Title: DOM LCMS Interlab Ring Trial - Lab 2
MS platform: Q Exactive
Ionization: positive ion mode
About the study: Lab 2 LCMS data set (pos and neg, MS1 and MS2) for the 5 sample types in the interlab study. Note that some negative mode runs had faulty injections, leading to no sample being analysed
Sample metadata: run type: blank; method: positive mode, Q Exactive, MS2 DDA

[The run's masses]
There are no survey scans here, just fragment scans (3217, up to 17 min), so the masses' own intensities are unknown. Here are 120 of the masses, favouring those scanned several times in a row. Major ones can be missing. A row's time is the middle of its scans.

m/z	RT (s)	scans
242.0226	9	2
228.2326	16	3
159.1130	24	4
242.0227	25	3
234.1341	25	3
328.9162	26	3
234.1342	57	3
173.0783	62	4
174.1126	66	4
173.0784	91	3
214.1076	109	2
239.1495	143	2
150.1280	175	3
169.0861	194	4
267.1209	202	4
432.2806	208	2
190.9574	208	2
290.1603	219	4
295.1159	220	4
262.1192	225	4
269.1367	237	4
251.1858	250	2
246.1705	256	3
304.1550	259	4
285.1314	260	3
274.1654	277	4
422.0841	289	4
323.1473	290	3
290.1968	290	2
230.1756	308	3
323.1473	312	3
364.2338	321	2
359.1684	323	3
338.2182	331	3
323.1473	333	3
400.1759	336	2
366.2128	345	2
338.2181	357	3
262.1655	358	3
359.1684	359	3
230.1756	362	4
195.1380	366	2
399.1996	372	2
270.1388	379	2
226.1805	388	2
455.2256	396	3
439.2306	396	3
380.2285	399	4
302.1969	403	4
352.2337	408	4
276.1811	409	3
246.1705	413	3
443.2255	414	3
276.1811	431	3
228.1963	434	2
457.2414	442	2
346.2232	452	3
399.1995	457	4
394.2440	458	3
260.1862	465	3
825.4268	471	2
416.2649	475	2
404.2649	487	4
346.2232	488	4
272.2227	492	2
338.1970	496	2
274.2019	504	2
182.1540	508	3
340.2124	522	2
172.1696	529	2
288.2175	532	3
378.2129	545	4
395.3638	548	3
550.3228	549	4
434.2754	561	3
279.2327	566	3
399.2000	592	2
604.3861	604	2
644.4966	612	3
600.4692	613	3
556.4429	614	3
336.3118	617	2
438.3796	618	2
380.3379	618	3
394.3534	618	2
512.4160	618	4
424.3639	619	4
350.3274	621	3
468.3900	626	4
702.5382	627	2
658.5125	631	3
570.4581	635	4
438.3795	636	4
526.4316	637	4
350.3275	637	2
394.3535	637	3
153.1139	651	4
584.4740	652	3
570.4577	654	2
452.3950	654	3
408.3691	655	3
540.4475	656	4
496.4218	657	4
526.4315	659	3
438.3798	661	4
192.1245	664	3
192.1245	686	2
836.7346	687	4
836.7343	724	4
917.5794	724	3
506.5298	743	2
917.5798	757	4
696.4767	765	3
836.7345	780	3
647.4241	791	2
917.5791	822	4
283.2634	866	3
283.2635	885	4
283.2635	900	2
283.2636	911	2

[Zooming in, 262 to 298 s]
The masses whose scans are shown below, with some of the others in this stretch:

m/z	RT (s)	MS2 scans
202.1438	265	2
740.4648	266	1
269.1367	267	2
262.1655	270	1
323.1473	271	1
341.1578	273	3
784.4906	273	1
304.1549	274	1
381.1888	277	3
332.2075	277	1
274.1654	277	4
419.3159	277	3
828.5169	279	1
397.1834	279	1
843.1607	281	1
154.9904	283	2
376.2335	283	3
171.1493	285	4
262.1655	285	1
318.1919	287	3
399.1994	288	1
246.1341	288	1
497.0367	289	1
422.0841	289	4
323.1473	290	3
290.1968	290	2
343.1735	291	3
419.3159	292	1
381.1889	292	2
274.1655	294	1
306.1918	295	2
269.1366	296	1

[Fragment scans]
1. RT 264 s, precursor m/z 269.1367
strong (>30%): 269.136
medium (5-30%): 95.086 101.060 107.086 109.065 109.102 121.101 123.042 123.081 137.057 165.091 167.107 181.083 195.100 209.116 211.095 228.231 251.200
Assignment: Tentative composition C12H22NaO5+. Confidence 0.60.
Fragment ions:
- 95.086 C7H11+
- 101.060 C5H9O2+
- 107.086 C8H11+
- 109.065 C7H9O+
- 109.102 C8H13+
- 123.042 C5H8NaO2+
- 137.057 C6H10NaO2+
- 165.091 C10H13O2+
- 167.107 C10H15O2+
- 181.083 C8H14NaO3+ (loss of C4H8O2)
- 195.100 C9H16NaO3+ (loss of C3H6O2)
- 209.116 C10H18NaO3+ (loss of C2H4O2)
- 211.095 C9H16NaO4+ (loss of C3H6O)
- 269.136 precursor

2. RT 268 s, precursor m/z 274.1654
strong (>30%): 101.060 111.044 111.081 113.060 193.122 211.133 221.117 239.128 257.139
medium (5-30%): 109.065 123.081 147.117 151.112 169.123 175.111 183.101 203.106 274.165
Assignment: C13H24NO5+; most likely C13H20O5 as [M+NH4]+. No structure assigned. Confidence 0.98.
Fragment ions:
- 101.060 C5H9O2+
- 109.065 C7H9O+
- 111.044 C6H7O2+
- 111.081 C7H11O+
- 113.060 C6H9O2+
- 147.117 C11H15+
- 151.112 C10H15O+
- 169.123 C10H17O2+
- 175.111 C12H15O+
- 183.101 C10H15O3+ (loss of C3H9NO2)
- 193.122 C12H17O2+
- 203.106 C13H15O2+
- 211.133 C12H19O3+ (loss of CH5NO2)
- 221.117 C13H17O3+ (loss of 2 H2O + NH3)
- 239.128 C13H19O4+ (loss of H2O + NH3)
- 257.139 C13H21O5+ (loss of NH3)
- 274.165 precursor
Structure candidates for C13H20O5 [M+NH4]+, most likely first:
- CC1CC(C)(C2OC(=O)C(C)C(O)C2C)OC1=O (35%)
- CC(=O)C1(C)CC2(O)CC(C)(C(C)=O)OC2(C)O1 (8%)
- not listed (57%)

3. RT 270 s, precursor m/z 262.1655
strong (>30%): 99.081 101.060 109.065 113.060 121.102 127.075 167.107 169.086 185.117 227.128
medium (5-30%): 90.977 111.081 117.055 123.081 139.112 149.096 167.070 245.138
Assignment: C12H24NO5+; most likely C12H20O5 as [M+NH4]+. No structure assigned. Confidence 0.95.
Fragment ions:
- 99.081 C6H11O+
- 101.060 C5H9O2+
- 109.065 C7H9O+
- 111.081 C7H11O+
- 113.060 C6H9O2+
- 117.055 C5H9O3+
- 127.075 C7H11O2+
- 139.112 C9H15O+
- 149.096 C10H13O+
- 167.070 C9H11O3+
- 167.107 C10H15O2+
- 169.086 C9H13O3+
- 185.117 C10H17O3+ (loss of C2H7NO2)
- 227.128 C12H19O4+ (loss of H2O + NH3)
- 245.138 C12H21O5+ (loss of NH3)

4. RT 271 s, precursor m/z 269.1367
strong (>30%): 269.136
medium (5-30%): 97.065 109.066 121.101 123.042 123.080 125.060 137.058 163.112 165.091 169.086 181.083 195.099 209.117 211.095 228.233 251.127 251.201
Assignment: C12H22NaO5+; most likely C12H22O5 as [M+Na]+. No structure assigned. Confidence 0.95.
Fragment ions:
- 97.065 C6H9O+
- 109.066 C7H9O+
- 123.042 C5H8NaO2+
- 125.060 C7H9O2+
- 137.058 C6H10NaO2+
- 163.112 C11H15O+
- 165.091 C10H13O2+
- 169.086 C9H13O3+
- 195.099 C9H16NaO3+ (loss of C3H6O2)
- 209.117 C12H17O3+
- 211.095 C9H16NaO4+ (loss of C3H6O)
- 269.136 precursor

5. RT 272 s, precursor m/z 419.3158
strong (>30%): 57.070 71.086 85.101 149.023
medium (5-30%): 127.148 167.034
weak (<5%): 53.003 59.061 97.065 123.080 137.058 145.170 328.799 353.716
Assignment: Composition C26H43O4+; not identified further. Confidence 1.00. Class: Benzene and substituted derivatives.
Fragment ions:
- 57.070 C4H9+
- 71.086 C5H11+
- 85.101 C6H13+
- 127.148 C9H19+
- 149.023 C8H5O3+
- 167.034 C8H7O4+

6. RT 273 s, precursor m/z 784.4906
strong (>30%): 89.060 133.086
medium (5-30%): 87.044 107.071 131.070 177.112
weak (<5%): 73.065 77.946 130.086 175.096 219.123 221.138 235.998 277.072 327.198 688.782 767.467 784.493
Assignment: [M+NH4]+ of C34H70O18, probably HO-PEG17-OH, OCCOCCOCCOCCOCCOCCOCCOCCOCCOCCOCCOCCOCCOCCOCCOCCOCCO. Confidence 0.87.
Fragment ions:
- 87.044 C4H7O2+
- 89.060 C4H9O2+ from *CCOCCO
- 107.071 C4H11O3+ from *OCCOCCO
- 131.070 C6H11O3+
- 133.086 C6H13O3+ from *CCOCCOCCO
- 177.112 C8H17O4+ from *CCOCCOCCOCCO
- 784.493 precursor
Structure candidates for C34H70O18 [M+NH4]+, most likely first:
- HO-PEG17-OH, OCCOCCOCCOCCOCCOCCOCCOCCOCCOCCOCCOCCOCCOCCOCCOCCOCCO (87%)
- not listed (13%)

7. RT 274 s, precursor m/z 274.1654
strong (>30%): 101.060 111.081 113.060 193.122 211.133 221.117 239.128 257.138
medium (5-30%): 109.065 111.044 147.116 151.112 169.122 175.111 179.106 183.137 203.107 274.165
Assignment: C13H24NO5+; most likely C13H20O5 as [M+NH4]+. No structure assigned. Confidence 0.99.
Fragment ions:
- 101.060 C5H9O2+
- 109.065 C7H9O+
- 111.044 C6H7O2+
- 111.081 C7H11O+
- 113.060 C6H9O2+
- 147.116 C11H15+
- 151.112 C10H15O+
- 169.122 C10H17O2+
- 175.111 C12H15O+
- 179.106 C11H15O2+
- 183.137 C11H19O2+ (loss of C2H5NO3)
- 193.122 C12H17O2+
- 203.107 C13H15O2+
- 211.133 C12H19O3+ (loss of CH5NO2)
- 221.117 C13H17O3+ (loss of 2 H2O + NH3)
- 239.128 C13H19O4+ (loss of H2O + NH3)
- 257.138 C13H21O5+ (loss of NH3)
- 274.165 precursor
Structure candidates for C13H20O5 [M+NH4]+, most likely first:
- CC1CC(C)(C2OC(=O)C(C)C(O)C2C)OC1=O (36%)
- CC(=O)C1(C)CC2(O)CC(C)(C(C)=O)OC2(C)O1 (8%)
- not listed (56%)

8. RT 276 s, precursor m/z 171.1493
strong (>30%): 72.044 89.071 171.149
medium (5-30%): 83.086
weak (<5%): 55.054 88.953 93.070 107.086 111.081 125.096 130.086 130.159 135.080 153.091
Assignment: [M+H]+ of C9H18N2O; a weak lead is 3-Cyclohexyl-1,1-dimethylurea, CN(C)C(=O)NC1CCCCC1 or something close to it. Confidence 0.57.
Fragment ions:
- 55.054 C4H7+
- 72.044 C3H6NO+ (loss of C6H13N)
- 83.086 C6H11+ (loss of C3H8N2O)
- 89.071 C3H9N2O+ (loss of C6H10)
- 111.081 C7H11O+ (loss of C2H8N2)
- 171.149 precursor
Structure candidates for C9H18N2O [M+H]+, most likely first:
- 3-Cyclohexyl-1,1-dimethylurea, CN(C)C(=O)NC1CCCCC1 (33%)
- not listed (67%)

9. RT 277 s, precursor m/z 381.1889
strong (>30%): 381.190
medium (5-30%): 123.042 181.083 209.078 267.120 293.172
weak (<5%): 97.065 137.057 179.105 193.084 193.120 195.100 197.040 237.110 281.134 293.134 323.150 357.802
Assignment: C18H30NaO7+; most likely C18H30O7 as [M+Na]+. No structure assigned. Confidence 0.94.
Fragment ions:
- 97.065 C6H9O+
- 123.042 C5H8NaO2+
- 137.057 C6H10NaO2+
- 179.105 C9H16NaO2+
- 181.083 C8H14NaO3+
- 193.084 C9H14NaO3+
- 193.120 C10H18NaO2+
- 195.100 C9H16NaO3+
- 209.078 C9H14NaO4+
- 237.110 C11H18NaO4+
- 267.120 C12H20NaO5+
- 293.172 C15H26NaO4+ (loss of C3H4O3)
- 381.190 precursor

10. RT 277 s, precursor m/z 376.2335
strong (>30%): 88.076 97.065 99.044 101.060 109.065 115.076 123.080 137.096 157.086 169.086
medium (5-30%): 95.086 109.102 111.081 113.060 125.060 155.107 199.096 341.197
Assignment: Composition C18H34NO7+; not identified further. Confidence 0.98.
Fragment ions:
- 95.086 C7H11+
- 97.065 C6H9O+
- 99.044 C5H7O2+
- 101.060 C5H9O2+
- 109.065 C7H9O+
- 109.102 C8H13+
- 111.081 C7H11O+
- 113.060 C6H9O2+
- 115.076 C6H11O2+
- 125.060 C7H9O2+
- 155.107 C9H15O2+
- 157.086 C8H13O3+
- 169.086 C9H13O3+
- 199.096 C10H15O4+
- 341.197 C18H29O6+ (loss of H2O + NH3)

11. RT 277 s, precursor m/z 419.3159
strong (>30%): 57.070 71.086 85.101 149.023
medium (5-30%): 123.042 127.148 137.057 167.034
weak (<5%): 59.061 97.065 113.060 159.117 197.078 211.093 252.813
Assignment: Composition C26H43O4+; not identified further. Confidence 1.00.
Fragment ions:
- 57.070 C4H9+
- 71.086 C5H11+
- 85.101 C6H13+
- 127.148 C9H19+
- 149.023 C8H5O3+
- 167.034 C8H7O4+

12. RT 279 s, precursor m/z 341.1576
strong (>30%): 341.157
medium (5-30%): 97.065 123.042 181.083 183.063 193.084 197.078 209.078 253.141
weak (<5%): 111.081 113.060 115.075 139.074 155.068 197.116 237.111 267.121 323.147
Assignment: C15H26NaO7+; most likely C15H26O7 as [M+Na]+. No structure assigned. Confidence 0.75.
Fragment ions:
- 97.065 C6H9O+
- 111.081 C7H11O+
- 113.060 C6H9O2+
- 115.075 C6H11O2+
- 123.042 C5H8NaO2+
- 155.068 C6H12NaO3+
- 181.083 C8H14NaO3+
- 183.063 C7H12NaO4+
- 193.084 C9H14NaO3+
- 197.078 C8H14NaO4+
- 197.116 C9H18NaO3+
- 209.078 C9H14NaO4+
- 237.111 C11H18NaO4+
- 253.141 C12H22NaO4+ (loss of C3H4O3)
- 267.121 C12H20NaO5+ (loss of C3H6O2)
- 323.147 C15H24NaO6+ (loss of H2O)
- 341.157 precursor

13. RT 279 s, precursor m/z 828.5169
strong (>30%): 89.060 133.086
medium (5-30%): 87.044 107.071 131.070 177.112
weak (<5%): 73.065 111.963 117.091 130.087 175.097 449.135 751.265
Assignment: [M+NH4]+ of C36H74O19, probably OCCOCCOCCOCCOCCOCCOCCOCCOCCOCCOCCOCCOCCOCCOCCOCCOCCOCCO. Confidence 0.70. Class: Organooxygen compounds.
Fragment ions:
- 87.044 C4H7O2+
- 89.060 C4H9O2+ from *CCOCCO
- 107.071 C4H11O3+ from *OCCOCCO
- 131.070 C6H11O3+
- 133.086 C6H13O3+ from *CCOCCOCCO
- 175.097 C8H15O4+
- 177.112 C8H17O4+ from *CCOCCOCCOCCO
Structure candidates for C36H74O19 [M+NH4]+, most likely first:
- OCCOCCOCCOCCOCCOCCOCCOCCOCCOCCOCCOCCOCCOCCOCCOCCOCCOCCO (70%)
- not listed (30%)

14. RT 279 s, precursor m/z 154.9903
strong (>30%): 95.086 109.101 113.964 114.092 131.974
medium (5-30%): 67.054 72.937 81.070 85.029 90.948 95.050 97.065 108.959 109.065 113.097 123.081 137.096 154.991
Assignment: Reads as iron adduct ion (FeC4H7N2O+). This scan alone may not settle the call. Confidence 0.91.

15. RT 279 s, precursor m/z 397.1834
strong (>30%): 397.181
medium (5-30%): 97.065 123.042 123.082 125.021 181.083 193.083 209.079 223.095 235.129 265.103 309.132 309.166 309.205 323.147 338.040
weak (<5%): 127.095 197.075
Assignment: Precursor loses C6H10O5 to 235.129. By mass alone: 97.065 C6H9O+.

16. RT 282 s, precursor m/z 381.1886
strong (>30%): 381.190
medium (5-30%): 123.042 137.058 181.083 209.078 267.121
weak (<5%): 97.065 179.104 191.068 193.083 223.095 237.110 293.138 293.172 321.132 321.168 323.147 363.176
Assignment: C18H30NaO7+; most likely C18H30O7 as [M+Na]+. No structure assigned. Confidence 0.96.
Fragment ions:
- 97.065 C6H9O+
- 123.042 C5H8NaO2+
- 137.058 C6H10NaO2+
- 179.104 C9H16NaO2+
- 181.083 C8H14NaO3+
- 191.068 C9H12NaO3+
- 193.083 C9H14NaO3+
- 209.078 C9H14NaO4+
- 223.095 C10H16NaO4+
- 237.110 C11H18NaO4+
- 267.121 C12H20NaO5+
- 293.138 C16H21O5+
- 293.172 C15H26NaO4+ (loss of C3H4O3)
- 321.132 C15H22NaO6+ (loss of C3H8O)
- 321.168 C16H26NaO5+ (loss of C2H4O2)
- 323.147 C15H24NaO6+ (loss of C3H6O)
- 381.190 precursor

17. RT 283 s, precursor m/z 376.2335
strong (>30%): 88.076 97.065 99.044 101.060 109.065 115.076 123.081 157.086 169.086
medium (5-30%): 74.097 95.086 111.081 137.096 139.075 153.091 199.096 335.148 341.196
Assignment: Composition C18H34NO7+; not identified further. Confidence 0.98.
Fragment ions:
- 95.086 C7H11+
- 97.065 C6H9O+
- 99.044 C5H7O2+
- 101.060 C5H9O2+
- 109.065 C7H9O+
- 111.081 C7H11O+
- 115.076 C6H11O2+
- 139.075 C8H11O2+
- 153.091 C9H13O2+
- 157.086 C8H13O3+
- 169.086 C9H13O3+
- 199.096 C10H15O4+
- 341.196 C18H29O6+ (loss of H2O + NH3)

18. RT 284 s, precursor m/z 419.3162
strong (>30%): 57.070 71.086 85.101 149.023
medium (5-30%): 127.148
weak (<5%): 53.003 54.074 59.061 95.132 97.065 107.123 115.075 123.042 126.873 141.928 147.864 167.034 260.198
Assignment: Composition C26H43O4+; not identified further. Confidence 1.00.
Fragment ions:
- 57.070 C4H9+
- 71.086 C5H11+
- 85.101 C6H13+
- 127.148 C9H19+
- 149.023 C8H5O3+
- 167.034 C8H7O4+

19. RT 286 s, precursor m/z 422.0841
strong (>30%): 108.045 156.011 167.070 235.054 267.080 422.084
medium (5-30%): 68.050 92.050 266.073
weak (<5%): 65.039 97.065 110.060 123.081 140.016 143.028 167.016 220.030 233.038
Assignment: C18H20N3O5S2+; most likely C18H19N3O5S2 as [M+H]+. No structure assigned. Confidence 0.77. Class: Benzene and substituted derivatives.
Fragment ions:
- 68.050 C4H6N+
- 92.050 C6H6N+
- 108.045 C6H6NO+
- 110.060 C6H8NO+
- 156.011 C6H6NO2S+
- 167.070 C9H11O3+
- 235.054 C11H11N2O2S+
- 267.080 C12H15N2O3S+
- 422.084 precursor

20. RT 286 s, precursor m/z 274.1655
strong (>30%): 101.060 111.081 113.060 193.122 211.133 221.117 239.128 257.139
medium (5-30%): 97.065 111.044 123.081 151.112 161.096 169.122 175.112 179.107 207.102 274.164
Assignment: Composition C13H24NO5+; not identified further. Confidence 1.00.
Fragment ions:
- 97.065 C6H9O+
- 101.060 C5H9O2+
- 111.044 C6H7O2+
- 111.081 C7H11O+
- 113.060 C6H9O2+
- 151.112 C10H15O+
- 161.096 C11H13O+
- 169.122 C10H17O2+
- 175.112 C12H15O+
- 179.107 C11H15O2+
- 193.122 C12H17O2+
- 207.102 C12H15O3+
- 211.133 C12H19O3+ (loss of CH5NO2)
- 221.117 C13H17O3+ (loss of 2 H2O + NH3)
- 239.128 C13H19O4+ (loss of H2O + NH3)
- 257.139 C13H21O5+ (loss of NH3)
- 274.164 precursor

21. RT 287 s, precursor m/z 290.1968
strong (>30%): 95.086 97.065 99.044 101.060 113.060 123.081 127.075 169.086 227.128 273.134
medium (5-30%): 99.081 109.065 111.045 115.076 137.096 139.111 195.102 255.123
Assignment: C14H28NO5+; most likely C14H24O5 as [M+NH4]+. No structure assigned. Confidence 0.87.
Fragment ions:
- 95.086 C7H11+
- 97.065 C6H9O+
- 99.044 C5H7O2+
- 99.081 C6H11O+
- 101.060 C5H9O2+
- 109.065 C7H9O+
- 111.045 C6H7O2+
- 113.060 C6H9O2+
- 115.076 C6H11O2+
- 127.075 C7H11O2+
- 139.111 C9H15O+
- 195.102 C11H15O3+
- 227.128 C12H19O4+

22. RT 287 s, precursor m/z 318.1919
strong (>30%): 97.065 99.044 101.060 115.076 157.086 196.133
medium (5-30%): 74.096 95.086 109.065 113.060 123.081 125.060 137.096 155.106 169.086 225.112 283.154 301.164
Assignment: Composition C15H28NO6+; not identified further. Confidence 0.98.
Fragment ions:
- 95.086 C7H11+
- 97.065 C6H9O+
- 99.044 C5H7O2+
- 101.060 C5H9O2+
- 109.065 C7H9O+
- 113.060 C6H9O2+
- 115.076 C6H11O2+
- 125.060 C7H9O2+
- 155.106 C9H15O2+
- 157.086 C8H13O3+
- 169.086 C9H13O3+
- 196.133 C11H18NO2+
- 225.112 C12H17O4+
- 283.154 C15H23O5+ (loss of H2O + NH3)
- 301.164 C15H25O6+ (loss of NH3)

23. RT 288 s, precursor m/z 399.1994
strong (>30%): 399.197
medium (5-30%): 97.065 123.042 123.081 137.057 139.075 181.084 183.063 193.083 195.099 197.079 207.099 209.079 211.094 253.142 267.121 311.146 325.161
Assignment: Precursor loses C6H10O4 to 253.142. By mass alone: 97.065 C6H9O+. Ranked ion formulas (unconfirmed): C18H32NaO8+, score 0.21.

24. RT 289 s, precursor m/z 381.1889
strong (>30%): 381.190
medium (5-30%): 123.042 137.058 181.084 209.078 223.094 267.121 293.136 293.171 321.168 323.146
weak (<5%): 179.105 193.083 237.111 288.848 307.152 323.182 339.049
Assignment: C18H30NaO7+; most likely C18H30O7 as [M+Na]+. No structure assigned. Confidence 0.94.
Fragment ions:
- 123.042 C5H8NaO2+
- 137.058 C6H10NaO2+
- 179.105 C9H16NaO2+
- 181.084 C8H14NaO3+
- 193.083 C9H14NaO3+
- 209.078 C9H14NaO4+
- 223.094 C10H16NaO4+
- 237.111 C11H18NaO4+
- 267.121 C12H20NaO5+
- 293.136 C14H22NaO5+ (loss of C4H8O2)
- 307.152 C15H24NaO5+ (loss of C3H6O2)
- 321.168 C16H26NaO5+ (loss of C2H4O2)
- 323.146 C15H24NaO6+ (loss of C3H6O)
- 323.182 C16H28NaO5+ (loss of C2H2O2)
- 381.190 precursor

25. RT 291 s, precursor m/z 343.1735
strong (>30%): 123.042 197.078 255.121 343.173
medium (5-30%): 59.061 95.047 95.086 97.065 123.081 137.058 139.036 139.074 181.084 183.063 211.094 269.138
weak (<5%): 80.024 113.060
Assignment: Tentative composition C15H28NaO7+. Confidence 0.59.
Fragment ions:
- 95.047 C4H8NaO+
- 95.086 C7H11+
- 97.065 C6H9O+
- 113.060 C6H9O2+
- 123.042 C5H8NaO2+
- 137.058 C6H10NaO2+
- 139.036 C5H8NaO3+
- 139.074 C6H12NaO2+
- 181.084 C8H14NaO3+
- 183.063 C7H12NaO4+
- 197.078 C8H14NaO4+
- 211.094 C9H16NaO4+
- 255.121 C11H20NaO5+ (loss of C4H8O2)
- 269.138 C14H21O5+
- 343.173 precursor

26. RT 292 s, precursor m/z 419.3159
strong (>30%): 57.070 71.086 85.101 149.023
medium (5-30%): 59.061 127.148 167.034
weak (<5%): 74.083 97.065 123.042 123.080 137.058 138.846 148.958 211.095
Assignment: Composition C26H43O4+; not identified further. Confidence 1.00.
Fragment ions:
- 57.070 C4H9+
- 71.086 C5H11+
- 85.101 C6H13+
- 127.148 C9H19+
- 149.023 C8H5O3+
- 167.034 C8H7O4+

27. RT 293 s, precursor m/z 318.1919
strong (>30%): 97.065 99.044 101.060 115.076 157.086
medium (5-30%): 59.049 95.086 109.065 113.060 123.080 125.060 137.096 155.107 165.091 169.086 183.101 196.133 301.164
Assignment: Composition C15H28NO6+; not identified further. Confidence 0.98.
Fragment ions:
- 59.049 C3H7O+
- 95.086 C7H11+
- 97.065 C6H9O+
- 99.044 C5H7O2+
- 101.060 C5H9O2+
- 109.065 C7H9O+
- 113.060 C6H9O2+
- 115.076 C6H11O2+
- 125.060 C7H9O2+
- 155.107 C9H15O2+
- 157.086 C8H13O3+
- 165.091 C10H13O2+
- 169.086 C9H13O3+
- 183.101 C10H15O3+
- 196.133 C11H18NO2+
- 301.164 C15H25O6+ (loss of NH3)

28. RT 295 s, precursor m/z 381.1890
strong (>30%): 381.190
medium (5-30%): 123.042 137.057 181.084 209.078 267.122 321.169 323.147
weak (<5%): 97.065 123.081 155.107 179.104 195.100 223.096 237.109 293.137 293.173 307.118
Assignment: C18H30NaO7+; most likely C18H30O7 as [M+Na]+. No structure assigned. Confidence 0.95.
Fragment ions:
- 97.065 C6H9O+
- 123.042 C5H8NaO2+
- 137.057 C6H10NaO2+
- 155.107 C9H15O2+
- 179.104 C9H16NaO2+
- 181.084 C8H14NaO3+
- 195.100 C9H16NaO3+
- 209.078 C9H14NaO4+
- 237.109 C11H18NaO4+
- 267.122 C14H19O5+
- 293.173 C15H26NaO4+ (loss of C3H4O3)
- 321.169 C16H26NaO5+ (loss of C2H4O2)
- 323.147 C15H24NaO6+ (loss of C3H6O)
- 381.190 precursor

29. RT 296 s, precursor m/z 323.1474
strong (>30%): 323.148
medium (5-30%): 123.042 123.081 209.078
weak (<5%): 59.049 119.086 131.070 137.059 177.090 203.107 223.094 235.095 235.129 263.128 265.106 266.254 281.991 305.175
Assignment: C15H24NaO6+; most likely C15H24O6 as [M+Na]+. No structure assigned. Confidence 0.94.
Fragment ions:
- 59.049 C3H7O+
- 119.086 C9H11+
- 123.042 C5H8NaO2+
- 131.070 C6H11O3+
- 137.059 C8H9O2+
- 177.090 C9H14NaO2+
- 203.107 C13H15O2+
- 209.078 C9H14NaO4+
- 223.094 C10H16NaO4+
- 235.095 C11H16NaO4+ (loss of C4H8O2)
- 263.128 C15H19O4+
- 323.148 precursor
Structure candidates for C15H24O6 [M+Na]+, most likely first:
- C=C(C)C1(O)C2OC(C)(C)OC2COC12COC(C)(C)O2 (14%)
- C=CCOC1C(C2COC(C)(C)O2)OC2OC(C)(C)OC21 (13%)
- C=CC1(O)C2OC(C)(C)OC2OC1(C)C1COC(C)(C)O1 (8%)
- CC1(C)CC(=O)C2(OC3C(O)C(C)(O)CCC3C2(C)O)O1 (in silico) (8%)
- C=CC1OC(C)(C)OC1C(OC(C)=O)C1COC(C)(C)O1 (7%)
- not listed (50%)

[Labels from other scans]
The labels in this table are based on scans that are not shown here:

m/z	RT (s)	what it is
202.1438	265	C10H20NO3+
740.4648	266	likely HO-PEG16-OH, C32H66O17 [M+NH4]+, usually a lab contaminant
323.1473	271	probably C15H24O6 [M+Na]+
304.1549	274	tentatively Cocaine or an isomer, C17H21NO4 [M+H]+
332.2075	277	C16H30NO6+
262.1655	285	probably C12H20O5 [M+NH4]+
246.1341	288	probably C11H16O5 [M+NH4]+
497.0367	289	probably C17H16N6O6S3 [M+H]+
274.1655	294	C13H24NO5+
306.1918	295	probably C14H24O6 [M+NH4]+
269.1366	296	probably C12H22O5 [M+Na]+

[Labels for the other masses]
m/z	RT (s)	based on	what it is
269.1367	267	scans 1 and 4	probably C12H22O5 [M+Na]+
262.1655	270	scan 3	probably C12H20O5 [M+NH4]+
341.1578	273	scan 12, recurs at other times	probably C15H26O7 [M+Na]+ (perhaps background, or a peak's tail)
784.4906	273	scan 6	likely HO-PEG17-OH, C34H70O18 [M+NH4]+, usually a lab contaminant
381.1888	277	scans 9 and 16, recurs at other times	probably C18H30O7 [M+Na]+ (perhaps background, or a peak's tail)
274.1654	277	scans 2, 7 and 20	probably C13H20O5 [M+NH4]+
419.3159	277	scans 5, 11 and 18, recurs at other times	C26H43O4+ (perhaps background, or a peak's tail)
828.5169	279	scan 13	likely OCCOCCOCCOCCOCCOCCOCCOCCOCCOCCOCCOCCOCCOCCOCCOCCOCCOCCO, C36H74O19 [M+NH4]+, usually a lab contaminant
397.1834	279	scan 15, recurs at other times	unassigned (perhaps background, or a peak's tail)
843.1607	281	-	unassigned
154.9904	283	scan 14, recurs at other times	probably an iron adduct ion (perhaps background, or a peak's tail)
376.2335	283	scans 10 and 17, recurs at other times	C18H34NO7+ (perhaps background, or a peak's tail)
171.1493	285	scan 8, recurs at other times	tentatively 3-Cyclohexyl-1,1-dimethylurea or an isomer, C9H18N2O [M+H]+ (perhaps background, or a peak's tail)
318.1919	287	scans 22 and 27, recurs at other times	C15H28NO6+ (perhaps background, or a peak's tail)
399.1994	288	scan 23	unassigned
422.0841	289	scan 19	probably C18H19N3O5S2 [M+H]+
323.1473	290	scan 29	probably C15H24O6 [M+Na]+
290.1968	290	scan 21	probably C14H24O5 [M+NH4]+
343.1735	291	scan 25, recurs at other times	tentatively C15H28NaO7+ (perhaps background, or a peak's tail)
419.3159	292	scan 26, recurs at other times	C26H43O4+ (perhaps background, or a peak's tail)
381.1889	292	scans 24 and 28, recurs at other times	probably C18H30O7 [M+Na]+ (perhaps background, or a peak's tail)